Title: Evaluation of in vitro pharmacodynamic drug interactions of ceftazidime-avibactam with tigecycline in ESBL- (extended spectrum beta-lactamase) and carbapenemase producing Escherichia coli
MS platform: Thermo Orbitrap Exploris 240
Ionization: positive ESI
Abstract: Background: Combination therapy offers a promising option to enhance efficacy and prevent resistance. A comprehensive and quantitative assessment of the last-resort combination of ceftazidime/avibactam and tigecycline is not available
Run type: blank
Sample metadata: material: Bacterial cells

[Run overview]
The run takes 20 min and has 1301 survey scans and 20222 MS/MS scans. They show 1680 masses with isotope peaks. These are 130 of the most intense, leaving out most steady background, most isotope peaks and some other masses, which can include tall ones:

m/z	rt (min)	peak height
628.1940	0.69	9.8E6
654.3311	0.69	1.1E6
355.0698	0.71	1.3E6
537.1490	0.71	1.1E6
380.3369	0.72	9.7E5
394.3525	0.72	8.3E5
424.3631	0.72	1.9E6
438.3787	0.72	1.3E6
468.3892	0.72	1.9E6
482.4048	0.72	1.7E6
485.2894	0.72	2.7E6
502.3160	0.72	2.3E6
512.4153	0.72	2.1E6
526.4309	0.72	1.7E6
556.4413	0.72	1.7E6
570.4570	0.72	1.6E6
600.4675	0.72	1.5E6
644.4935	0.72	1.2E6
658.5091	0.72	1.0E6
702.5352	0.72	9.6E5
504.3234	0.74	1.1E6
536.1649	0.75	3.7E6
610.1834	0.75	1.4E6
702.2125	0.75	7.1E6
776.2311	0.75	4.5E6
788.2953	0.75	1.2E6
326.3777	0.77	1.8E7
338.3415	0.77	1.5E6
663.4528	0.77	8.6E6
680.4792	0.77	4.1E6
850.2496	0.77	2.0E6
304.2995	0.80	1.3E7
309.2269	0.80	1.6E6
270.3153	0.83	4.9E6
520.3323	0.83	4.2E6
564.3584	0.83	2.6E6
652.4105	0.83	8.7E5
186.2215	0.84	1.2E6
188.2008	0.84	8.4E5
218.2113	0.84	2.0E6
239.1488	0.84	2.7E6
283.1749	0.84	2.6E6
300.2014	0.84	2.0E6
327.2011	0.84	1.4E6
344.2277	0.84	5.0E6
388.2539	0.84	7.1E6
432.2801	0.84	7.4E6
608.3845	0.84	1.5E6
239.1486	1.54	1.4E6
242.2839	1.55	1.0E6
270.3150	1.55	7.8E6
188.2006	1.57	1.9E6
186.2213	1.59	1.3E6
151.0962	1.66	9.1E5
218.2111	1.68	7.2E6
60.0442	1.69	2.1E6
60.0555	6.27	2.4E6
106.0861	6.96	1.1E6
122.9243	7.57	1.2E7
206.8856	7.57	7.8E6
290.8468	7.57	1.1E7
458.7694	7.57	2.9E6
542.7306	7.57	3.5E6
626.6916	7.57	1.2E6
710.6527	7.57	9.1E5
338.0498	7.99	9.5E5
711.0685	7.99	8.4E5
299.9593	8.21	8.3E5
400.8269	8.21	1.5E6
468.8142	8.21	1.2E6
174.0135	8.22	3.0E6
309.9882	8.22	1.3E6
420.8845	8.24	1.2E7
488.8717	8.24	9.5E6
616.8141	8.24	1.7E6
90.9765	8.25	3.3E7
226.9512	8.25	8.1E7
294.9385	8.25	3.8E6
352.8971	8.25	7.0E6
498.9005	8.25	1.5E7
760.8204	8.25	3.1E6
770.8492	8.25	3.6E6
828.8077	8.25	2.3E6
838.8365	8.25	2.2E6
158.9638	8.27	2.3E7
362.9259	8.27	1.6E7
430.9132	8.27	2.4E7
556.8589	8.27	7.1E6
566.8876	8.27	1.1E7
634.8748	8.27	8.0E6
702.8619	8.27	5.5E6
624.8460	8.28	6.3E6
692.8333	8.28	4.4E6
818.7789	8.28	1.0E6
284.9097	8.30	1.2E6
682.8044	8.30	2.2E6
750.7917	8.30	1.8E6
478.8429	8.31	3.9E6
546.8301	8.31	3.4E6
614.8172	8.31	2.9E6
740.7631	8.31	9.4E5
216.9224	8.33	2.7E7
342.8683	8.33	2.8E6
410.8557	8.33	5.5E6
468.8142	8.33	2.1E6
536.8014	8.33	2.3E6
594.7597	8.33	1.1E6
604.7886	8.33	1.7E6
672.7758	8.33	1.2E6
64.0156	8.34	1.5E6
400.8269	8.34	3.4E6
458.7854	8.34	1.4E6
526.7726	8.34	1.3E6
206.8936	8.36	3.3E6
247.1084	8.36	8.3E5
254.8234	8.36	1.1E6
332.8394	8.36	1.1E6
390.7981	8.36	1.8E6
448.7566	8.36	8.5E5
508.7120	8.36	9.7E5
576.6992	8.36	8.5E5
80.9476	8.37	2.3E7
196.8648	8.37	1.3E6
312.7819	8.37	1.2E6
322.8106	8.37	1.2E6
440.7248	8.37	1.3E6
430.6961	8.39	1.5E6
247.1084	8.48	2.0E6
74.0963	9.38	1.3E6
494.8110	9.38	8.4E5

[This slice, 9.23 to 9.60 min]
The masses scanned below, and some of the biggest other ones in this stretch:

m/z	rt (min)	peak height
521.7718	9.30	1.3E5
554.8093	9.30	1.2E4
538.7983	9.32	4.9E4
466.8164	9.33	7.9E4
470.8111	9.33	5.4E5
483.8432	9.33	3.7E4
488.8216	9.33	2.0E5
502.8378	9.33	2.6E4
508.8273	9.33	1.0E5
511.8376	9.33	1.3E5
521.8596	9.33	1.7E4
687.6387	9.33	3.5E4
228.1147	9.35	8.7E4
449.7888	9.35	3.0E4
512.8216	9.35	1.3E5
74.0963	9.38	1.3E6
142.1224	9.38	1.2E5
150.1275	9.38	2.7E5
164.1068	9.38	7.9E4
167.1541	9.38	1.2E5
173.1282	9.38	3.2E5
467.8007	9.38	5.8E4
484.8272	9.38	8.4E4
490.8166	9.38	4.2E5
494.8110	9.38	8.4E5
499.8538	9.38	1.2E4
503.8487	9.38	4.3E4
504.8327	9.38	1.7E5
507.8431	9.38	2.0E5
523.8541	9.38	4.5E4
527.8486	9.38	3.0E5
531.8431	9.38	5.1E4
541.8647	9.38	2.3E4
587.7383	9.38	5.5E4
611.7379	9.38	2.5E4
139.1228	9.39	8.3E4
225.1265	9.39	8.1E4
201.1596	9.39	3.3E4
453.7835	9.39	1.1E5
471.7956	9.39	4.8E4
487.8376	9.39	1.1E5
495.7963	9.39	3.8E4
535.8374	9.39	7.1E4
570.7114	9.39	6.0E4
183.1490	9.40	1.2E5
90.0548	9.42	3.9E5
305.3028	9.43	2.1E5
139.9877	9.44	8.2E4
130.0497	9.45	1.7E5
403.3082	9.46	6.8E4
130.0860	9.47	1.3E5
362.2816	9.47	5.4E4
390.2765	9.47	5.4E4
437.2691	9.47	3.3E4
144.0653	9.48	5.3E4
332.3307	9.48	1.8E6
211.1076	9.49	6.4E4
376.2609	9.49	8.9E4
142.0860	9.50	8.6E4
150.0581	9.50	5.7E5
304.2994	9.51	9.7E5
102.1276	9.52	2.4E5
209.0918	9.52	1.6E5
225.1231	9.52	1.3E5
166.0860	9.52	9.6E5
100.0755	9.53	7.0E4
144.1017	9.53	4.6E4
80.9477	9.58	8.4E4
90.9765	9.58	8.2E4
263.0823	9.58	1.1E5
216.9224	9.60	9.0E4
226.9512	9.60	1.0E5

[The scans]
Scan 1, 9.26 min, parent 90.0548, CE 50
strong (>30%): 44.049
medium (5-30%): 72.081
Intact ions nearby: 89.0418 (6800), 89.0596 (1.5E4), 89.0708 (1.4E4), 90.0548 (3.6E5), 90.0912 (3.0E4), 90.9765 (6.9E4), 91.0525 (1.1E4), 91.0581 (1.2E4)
[M+H]+ of C3H7NO2; best candidate, uncertain: Alanine, CC(N)C(=O)O. Confidence 0.51.
Peaks:
  44.049 C2H6N+ loss of CH2O2
Ranked candidates for C3H7NO2 [M+H]+:
  Alanine, CC(N)C(=O)O: 0.51
  Sarcosine, CNCC(=O)O: 0.13
  not listed: 0.36

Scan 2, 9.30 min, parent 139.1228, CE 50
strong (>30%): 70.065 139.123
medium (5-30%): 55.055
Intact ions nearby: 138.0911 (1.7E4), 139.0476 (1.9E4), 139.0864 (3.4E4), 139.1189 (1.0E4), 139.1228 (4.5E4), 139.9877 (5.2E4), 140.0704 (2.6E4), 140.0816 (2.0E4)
C8H15N2+; most likely C4H7N as [2M+H]+. No structure assigned. Another ion of the same compound would help confirm this. Confidence 0.81. The spectrum may be mixed.
Peaks:
  55.055 C4H7+ loss of C4H8N2
  70.065 C4H8N+ loss of C4H7N
  139.123 precursor

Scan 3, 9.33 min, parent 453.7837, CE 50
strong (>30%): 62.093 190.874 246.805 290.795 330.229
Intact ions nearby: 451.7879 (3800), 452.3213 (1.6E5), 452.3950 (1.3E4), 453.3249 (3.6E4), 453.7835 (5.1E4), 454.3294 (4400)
Reads as inorganic or metal-containing ion. Confidence 0.65.

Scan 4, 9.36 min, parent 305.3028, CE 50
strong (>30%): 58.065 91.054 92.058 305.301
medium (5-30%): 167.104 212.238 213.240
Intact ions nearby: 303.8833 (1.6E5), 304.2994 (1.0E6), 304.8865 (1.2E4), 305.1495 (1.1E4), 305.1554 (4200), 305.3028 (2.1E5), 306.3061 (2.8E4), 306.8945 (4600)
The ion is C21H38N+. The selected precursor is its M+1 isotope peak. Confidence 0.98.

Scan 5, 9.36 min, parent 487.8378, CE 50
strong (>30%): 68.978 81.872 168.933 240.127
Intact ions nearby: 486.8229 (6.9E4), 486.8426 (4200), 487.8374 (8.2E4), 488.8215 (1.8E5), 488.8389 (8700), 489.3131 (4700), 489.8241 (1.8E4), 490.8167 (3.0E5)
Reads as inorganic or metal-containing ion. Confidence 0.65.

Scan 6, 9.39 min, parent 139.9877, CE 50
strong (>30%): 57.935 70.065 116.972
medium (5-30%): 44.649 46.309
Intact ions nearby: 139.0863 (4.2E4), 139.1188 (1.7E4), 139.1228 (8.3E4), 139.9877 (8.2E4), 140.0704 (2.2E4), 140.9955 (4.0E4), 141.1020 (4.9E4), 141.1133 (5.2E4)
Reads as inorganic or metal-containing ion. A better scan would help confirm this. Confidence 0.78.

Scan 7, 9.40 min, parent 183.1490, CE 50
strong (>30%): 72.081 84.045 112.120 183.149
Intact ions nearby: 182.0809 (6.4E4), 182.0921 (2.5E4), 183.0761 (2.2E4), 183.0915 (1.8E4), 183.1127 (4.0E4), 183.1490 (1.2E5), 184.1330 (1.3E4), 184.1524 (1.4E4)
The ion is C10H19N2O+. Confidence 0.93.
Peaks:
  72.081 C4H10N+ loss of C6H9NO
  84.045 C4H6NO+ loss of C6H13N
  183.149 precursor

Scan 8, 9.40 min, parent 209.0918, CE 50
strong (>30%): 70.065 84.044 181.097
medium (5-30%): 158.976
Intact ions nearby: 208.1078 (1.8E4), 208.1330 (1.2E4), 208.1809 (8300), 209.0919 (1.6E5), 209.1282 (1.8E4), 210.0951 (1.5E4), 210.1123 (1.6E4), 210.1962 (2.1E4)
The ion is C10H13N2O3+. Confidence 1.00.
Peaks:
  70.065 C4H8N+ loss of C6H5NO3
  84.044 C4H6NO+ loss of C6H7NO2
  181.097 C9H13N2O2+ loss of CO
Ranked candidates:
  1,7-diazatricyclo[7.3.0.03,7]dodecane-2,6,8-trione, O=C1C2CCC(=O)N2C(=O)C2CCCN12 as [M+H]+: 0.21
  Cyclo(Pro-Glu), O=C(O)CCC1NC(=O)C2CCCN2C1=O as [M+H-H2O]+: 0.10
  PyroGlu-Pro, O=C1CCC(C(=O)N2CCCC2C(=O)O)N1 as [M+H-H2O]+: 0.06
  not listed: 0.63

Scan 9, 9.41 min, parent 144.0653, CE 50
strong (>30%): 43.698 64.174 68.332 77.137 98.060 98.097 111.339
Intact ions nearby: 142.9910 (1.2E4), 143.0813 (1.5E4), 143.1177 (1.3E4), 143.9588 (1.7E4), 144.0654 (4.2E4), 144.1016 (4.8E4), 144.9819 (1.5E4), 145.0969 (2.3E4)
The ion is C6H10NO3+. A better scan would help confirm this. Much of the strong signal is not assigned to this ion. The spectrum may be mixed.

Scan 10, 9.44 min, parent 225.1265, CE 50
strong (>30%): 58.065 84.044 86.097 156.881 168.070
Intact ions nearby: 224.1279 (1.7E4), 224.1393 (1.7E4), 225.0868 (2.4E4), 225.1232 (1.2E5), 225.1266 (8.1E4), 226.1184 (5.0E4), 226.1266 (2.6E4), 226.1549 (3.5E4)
Best ion formula, uncertain: C8H21N2O3S+. Confidence 0.60. The spectrum may be mixed.
Peaks:
  58.065 C3H8N+ loss of C5H13NO3S
  84.044 C4H6NO+
  86.097 C5H12N+ loss of C3H9NO3S
  168.070 C5H14NO3S+ loss of C3H7N
Ranked candidates for C8H21N2O3S [M]+:
  3-aminopropyl-dimethyl-(3-sulfopropyl)azanium, C[N+](C)(CCCN)CCCS(=O)(=O)O: 0.24
  not listed: 0.76

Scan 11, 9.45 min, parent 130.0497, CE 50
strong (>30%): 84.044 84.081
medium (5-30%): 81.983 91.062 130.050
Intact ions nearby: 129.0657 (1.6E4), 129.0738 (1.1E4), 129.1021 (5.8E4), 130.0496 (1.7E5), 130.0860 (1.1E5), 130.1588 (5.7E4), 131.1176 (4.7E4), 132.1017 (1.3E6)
C5H8NO3+; most likely C5H7NO3 as [M+H]+. No structure assigned. The spectrum may be mixed.

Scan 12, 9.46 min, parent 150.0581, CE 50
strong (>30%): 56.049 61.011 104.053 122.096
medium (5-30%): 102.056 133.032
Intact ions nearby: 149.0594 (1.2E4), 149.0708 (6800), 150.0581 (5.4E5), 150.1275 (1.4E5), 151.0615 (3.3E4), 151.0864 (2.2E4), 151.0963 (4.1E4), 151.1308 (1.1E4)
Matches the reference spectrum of Methionine. Formula C5H11NO2S, ion [M+H]+, structure CSCCC(N)C(=O)O.
Peaks:
  56.049 C3H6N+ loss of C2H6O2S
  61.011 C2H5S+ loss of C3H7NO2
  102.056 C4H8NO2+ loss of CH4S
  104.053 C4H10NS+ loss of CH2O2
  133.032 C5H9O2S+ loss of NH3

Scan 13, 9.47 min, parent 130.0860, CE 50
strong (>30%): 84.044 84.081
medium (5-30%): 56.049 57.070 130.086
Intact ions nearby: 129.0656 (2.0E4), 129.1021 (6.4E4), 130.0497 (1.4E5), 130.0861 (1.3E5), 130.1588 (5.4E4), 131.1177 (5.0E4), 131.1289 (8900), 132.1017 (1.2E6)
[M+H]+ of C6H11NO2; best candidate, uncertain: Pipecolic acid, O=C(O)C1CCCCN1. Confidence 0.70. The spectrum may be mixed.
Peaks:
  56.049 C3H6N+ loss of C3H6O2
  57.070 C4H9+ loss of C2H3NO2
  84.044 C4H6NO+ loss of C2H6O
  84.081 C5H10N+ loss of CH2O2
  130.086 precursor
Ranked candidates for C6H11NO2 [M+H]+:
  Pipecolic acid, O=C(O)C1CCCCN1: 0.70
  not listed: 0.30

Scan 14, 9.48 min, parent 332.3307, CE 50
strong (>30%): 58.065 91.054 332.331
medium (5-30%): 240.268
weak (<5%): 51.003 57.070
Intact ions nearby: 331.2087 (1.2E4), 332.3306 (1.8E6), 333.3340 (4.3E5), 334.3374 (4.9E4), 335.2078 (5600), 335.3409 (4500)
The ion is C23H42N+. Confidence 1.00.
Peaks:
  58.065 C3H8N+
  91.054 C7H7+
  240.268 C16H34N+ loss of C7H8
  332.331 precursor

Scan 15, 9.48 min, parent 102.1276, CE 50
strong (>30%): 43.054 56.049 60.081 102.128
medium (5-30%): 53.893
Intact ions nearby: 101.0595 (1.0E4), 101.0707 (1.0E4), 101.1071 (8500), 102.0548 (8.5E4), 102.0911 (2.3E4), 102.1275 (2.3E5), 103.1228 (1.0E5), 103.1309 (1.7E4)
The ion is C6H16N+. Confidence 1.00.
Peaks:
  43.054 C3H7+ loss of C3H9N
  60.081 C3H10N+ loss of C3H6
  102.128 precursor

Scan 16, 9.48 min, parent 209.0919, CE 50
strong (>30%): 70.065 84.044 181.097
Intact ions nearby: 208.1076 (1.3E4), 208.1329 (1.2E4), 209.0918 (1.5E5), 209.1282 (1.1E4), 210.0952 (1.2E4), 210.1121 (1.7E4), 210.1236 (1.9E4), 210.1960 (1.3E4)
The ion is C10H13N2O3+. Confidence 1.00.
Peaks:
  70.065 C4H8N+ loss of C6H5NO3
  84.044 C4H6NO+ loss of C6H7NO2
  181.097 C9H13N2O2+ loss of CO
Ranked candidates:
  1,7-diazatricyclo[7.3.0.03,7]dodecane-2,6,8-trione, O=C1C2CCC(=O)N2C(=O)C2CCCN12 as [M+H]+: 0.21
  Cyclo(Pro-Glu), O=C(O)CCC1NC(=O)C2CCCN2C1=O as [M+H-H2O]+: 0.10
  PyroGlu-Pro, O=C1CCC(C(=O)N2CCCC2C(=O)O)N1 as [M+H-H2O]+: 0.06
  not listed: 0.63

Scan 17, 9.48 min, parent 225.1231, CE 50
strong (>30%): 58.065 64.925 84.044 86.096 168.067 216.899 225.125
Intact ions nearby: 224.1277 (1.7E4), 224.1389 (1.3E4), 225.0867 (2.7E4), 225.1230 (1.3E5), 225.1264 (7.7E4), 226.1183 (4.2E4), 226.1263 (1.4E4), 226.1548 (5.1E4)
The ion is C11H17N2O3+. A better scan would help confirm this. Confidence 0.97.
Peaks:
  58.065 C3H8N+ loss of C8H9NO3
  84.044 C4H6NO+ loss of C7H11NO2
  86.096 C5H12N+ loss of C6H5NO3
  225.125 precursor

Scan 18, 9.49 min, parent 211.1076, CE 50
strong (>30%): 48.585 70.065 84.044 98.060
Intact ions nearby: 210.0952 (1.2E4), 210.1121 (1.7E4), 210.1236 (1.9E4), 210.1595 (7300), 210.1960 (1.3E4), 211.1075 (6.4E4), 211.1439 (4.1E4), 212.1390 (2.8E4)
C10H15N2O3+; most likely C10H14N2O3 as [M+H]+. No structure assigned. Confidence 0.76.
Peaks:
  70.065 C4H8N+ loss of C6H7NO3
  84.044 C4H6NO+ loss of C6H9NO2
  98.060 C5H8NO+ loss of C5H7NO2

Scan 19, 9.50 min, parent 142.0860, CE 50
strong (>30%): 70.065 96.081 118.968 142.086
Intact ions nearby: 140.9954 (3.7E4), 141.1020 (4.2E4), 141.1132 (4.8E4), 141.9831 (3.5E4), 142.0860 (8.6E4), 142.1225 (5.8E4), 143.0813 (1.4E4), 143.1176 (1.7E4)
The ion is C7H12NO2+. Confidence 1.00.
Peaks:
  70.065 C4H8N+ loss of C3H4O2
  96.081 C6H10N+ loss of CH2O2
  142.086 precursor

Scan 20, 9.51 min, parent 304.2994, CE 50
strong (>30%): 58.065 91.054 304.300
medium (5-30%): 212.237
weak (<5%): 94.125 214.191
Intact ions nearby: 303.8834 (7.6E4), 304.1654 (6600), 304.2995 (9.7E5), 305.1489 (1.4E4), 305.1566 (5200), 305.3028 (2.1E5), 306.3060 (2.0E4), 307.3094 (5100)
The ion is C21H38N+. Confidence 1.00.
Peaks:
  58.065 C3H8N+
  91.054 C7H7+
  212.237 C14H30N+ loss of C7H8
  304.300 precursor

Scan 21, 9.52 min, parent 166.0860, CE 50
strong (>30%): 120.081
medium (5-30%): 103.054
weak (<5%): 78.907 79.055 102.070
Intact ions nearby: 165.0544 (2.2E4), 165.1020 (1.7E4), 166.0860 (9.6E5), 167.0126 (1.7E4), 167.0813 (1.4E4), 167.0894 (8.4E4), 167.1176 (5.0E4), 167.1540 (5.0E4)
C9H11NO2, seen as [M+H]+; assigned to Phenylalanine, NC(Cc1ccccc1)C(=O)O. Confidence 0.94.
Peaks:
  103.054 C8H7+ loss of CH5NO2
  120.081 C8H10N+ phenylalanine immonium
Ranked candidates for C9H11NO2 [M+H]+:
  Phenylalanine, NC(Cc1ccccc1)C(=O)O: 0.94
  not listed: 0.06

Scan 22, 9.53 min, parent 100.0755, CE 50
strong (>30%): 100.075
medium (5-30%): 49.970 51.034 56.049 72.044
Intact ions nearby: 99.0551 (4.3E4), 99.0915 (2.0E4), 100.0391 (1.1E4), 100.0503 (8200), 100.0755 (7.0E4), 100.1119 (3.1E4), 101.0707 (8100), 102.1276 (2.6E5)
The ion is C5H10NO+. Confidence 0.99.
Peaks:
  56.049 C3H6N+ loss of C2H4O
  72.044 C3H6NO+ loss of C2H4
  100.075 precursor

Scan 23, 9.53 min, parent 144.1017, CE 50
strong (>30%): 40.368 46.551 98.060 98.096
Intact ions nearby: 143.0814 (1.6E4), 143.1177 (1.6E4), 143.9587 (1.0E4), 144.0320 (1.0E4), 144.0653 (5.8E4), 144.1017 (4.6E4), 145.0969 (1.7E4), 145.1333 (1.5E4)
The ion is C7H14NO2+. Confidence 1.00. The spectrum may be mixed.
Peaks:
  98.060 C5H8NO+ loss of C2H6O
  98.096 C6H12N+ loss of CH2O2

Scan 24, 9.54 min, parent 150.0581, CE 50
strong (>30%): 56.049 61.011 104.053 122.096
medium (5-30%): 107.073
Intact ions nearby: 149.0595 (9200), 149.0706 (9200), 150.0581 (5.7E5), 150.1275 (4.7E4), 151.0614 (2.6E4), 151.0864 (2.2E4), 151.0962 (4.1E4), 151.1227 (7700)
C5H12NO2S+; most likely C5H11NO2S as [M+H]+. No structure assigned. Confidence 0.81.
Peaks:
  56.049 C3H6N+ loss of C2H6O2S
  61.011 C2H5S+ loss of C3H7NO2
  104.053 C4H10NS+ loss of CH2O2
Ranked candidates for C5H11NO2S [M+H]+:
  Methionine, CSCCC(N)C(=O)O: 0.32
  not listed: 0.68

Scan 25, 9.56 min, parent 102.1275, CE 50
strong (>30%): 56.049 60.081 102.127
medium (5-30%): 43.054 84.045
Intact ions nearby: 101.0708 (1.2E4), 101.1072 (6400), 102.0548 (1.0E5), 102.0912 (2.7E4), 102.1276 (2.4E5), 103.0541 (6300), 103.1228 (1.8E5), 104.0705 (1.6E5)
The ion is C6H16N+.

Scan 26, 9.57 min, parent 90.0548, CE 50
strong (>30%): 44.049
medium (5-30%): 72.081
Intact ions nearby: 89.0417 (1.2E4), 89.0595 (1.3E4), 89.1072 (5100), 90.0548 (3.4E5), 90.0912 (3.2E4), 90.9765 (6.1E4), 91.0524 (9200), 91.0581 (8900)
[M+H]+ of C3H7NO2; best candidate, uncertain: Alanine, CC(N)C(=O)O. Confidence 0.51. Class: Carboxylic acids and derivatives.
Peaks:
  44.049 C2H6N+ loss of CH2O2
Ranked candidates for C3H7NO2 [M+H]+:
  Alanine, CC(N)C(=O)O: 0.51
  Sarcosine, CNCC(=O)O: 0.13
  not listed: 0.36

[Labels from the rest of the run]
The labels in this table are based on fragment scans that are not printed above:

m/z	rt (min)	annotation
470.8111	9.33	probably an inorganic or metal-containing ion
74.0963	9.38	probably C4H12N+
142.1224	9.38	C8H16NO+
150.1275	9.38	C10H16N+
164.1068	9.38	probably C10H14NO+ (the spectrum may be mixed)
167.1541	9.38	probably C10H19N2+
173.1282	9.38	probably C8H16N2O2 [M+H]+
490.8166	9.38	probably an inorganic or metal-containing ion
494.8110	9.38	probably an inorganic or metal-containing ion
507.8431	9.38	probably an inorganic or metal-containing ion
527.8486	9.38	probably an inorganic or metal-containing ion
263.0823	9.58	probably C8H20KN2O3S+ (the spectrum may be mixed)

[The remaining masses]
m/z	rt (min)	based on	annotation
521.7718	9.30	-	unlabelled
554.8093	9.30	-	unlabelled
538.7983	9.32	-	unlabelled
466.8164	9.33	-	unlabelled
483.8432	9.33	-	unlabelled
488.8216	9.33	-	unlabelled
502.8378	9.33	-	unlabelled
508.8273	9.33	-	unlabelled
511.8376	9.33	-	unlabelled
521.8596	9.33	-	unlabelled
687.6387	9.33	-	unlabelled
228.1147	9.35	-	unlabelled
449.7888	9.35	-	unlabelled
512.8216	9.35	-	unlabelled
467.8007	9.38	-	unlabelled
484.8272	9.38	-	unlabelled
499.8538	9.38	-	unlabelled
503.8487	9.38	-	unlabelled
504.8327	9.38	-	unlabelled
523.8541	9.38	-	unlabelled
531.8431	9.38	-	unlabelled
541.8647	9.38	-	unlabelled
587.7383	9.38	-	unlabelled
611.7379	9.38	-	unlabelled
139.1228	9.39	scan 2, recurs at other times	probably C4H7N [2M+H]+ (the spectrum may be mixed) (perhaps background, or a peak's tail)
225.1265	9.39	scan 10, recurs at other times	tentatively C8H21N2O3S+ (the spectrum may be mixed) (perhaps background, or a peak's tail)
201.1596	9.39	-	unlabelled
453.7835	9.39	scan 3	probably an inorganic or metal-containing ion
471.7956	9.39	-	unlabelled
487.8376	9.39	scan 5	probably an inorganic or metal-containing ion
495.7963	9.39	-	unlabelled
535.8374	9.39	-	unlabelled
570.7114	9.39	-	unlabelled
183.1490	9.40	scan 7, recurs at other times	C10H19N2O+ (perhaps background, or a peak's tail)
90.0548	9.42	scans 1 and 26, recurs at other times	tentatively Alanine, C3H7NO2 [M+H]+ (perhaps background, or a peak's tail)
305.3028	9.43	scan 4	perhaps an isotope peak of C21H38N+
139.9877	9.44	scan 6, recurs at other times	probably an inorganic or metal-containing ion (perhaps background, or a peak's tail)
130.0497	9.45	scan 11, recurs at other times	probably C5H7NO3 [M+H]+ (the spectrum may be mixed) (perhaps background, or a peak's tail)
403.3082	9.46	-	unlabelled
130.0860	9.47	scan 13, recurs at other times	tentatively Pipecolic acid, C6H11NO2 [M+H]+ (the spectrum may be mixed) (perhaps background, or a peak's tail)
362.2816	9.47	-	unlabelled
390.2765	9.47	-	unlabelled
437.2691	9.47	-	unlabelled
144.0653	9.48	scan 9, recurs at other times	probably C6H10NO3+ (the spectrum may be mixed) (perhaps background, or a peak's tail)
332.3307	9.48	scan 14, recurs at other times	C23H42N+ (perhaps background, or a peak's tail)
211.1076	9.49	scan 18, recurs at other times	probably C10H14N2O3 [M+H]+ (perhaps background, or a peak's tail)
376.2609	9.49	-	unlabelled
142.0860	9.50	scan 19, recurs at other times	C7H12NO2+ (perhaps background, or a peak's tail)
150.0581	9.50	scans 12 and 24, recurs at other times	putatively Methionine, C5H11NO2S [M+H]+ (perhaps background, or a peak's tail)
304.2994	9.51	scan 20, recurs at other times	C21H38N+ (perhaps background, or a peak's tail)
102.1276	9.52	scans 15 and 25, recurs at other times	C6H16N+ (perhaps background, or a peak's tail)
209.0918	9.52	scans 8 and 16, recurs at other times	C10H13N2O3+ (perhaps background, or a peak's tail)
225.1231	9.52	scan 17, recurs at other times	probably C11H17N2O3+ (perhaps background, or a peak's tail)
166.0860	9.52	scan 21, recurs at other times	Phenylalanine, C9H11NO2 [M+H]+ (perhaps background, or a peak's tail)
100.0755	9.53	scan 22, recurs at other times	C5H10NO+ (perhaps background, or a peak's tail)
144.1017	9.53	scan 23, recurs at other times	C7H14NO2+ (the spectrum may be mixed) (perhaps background, or a peak's tail)
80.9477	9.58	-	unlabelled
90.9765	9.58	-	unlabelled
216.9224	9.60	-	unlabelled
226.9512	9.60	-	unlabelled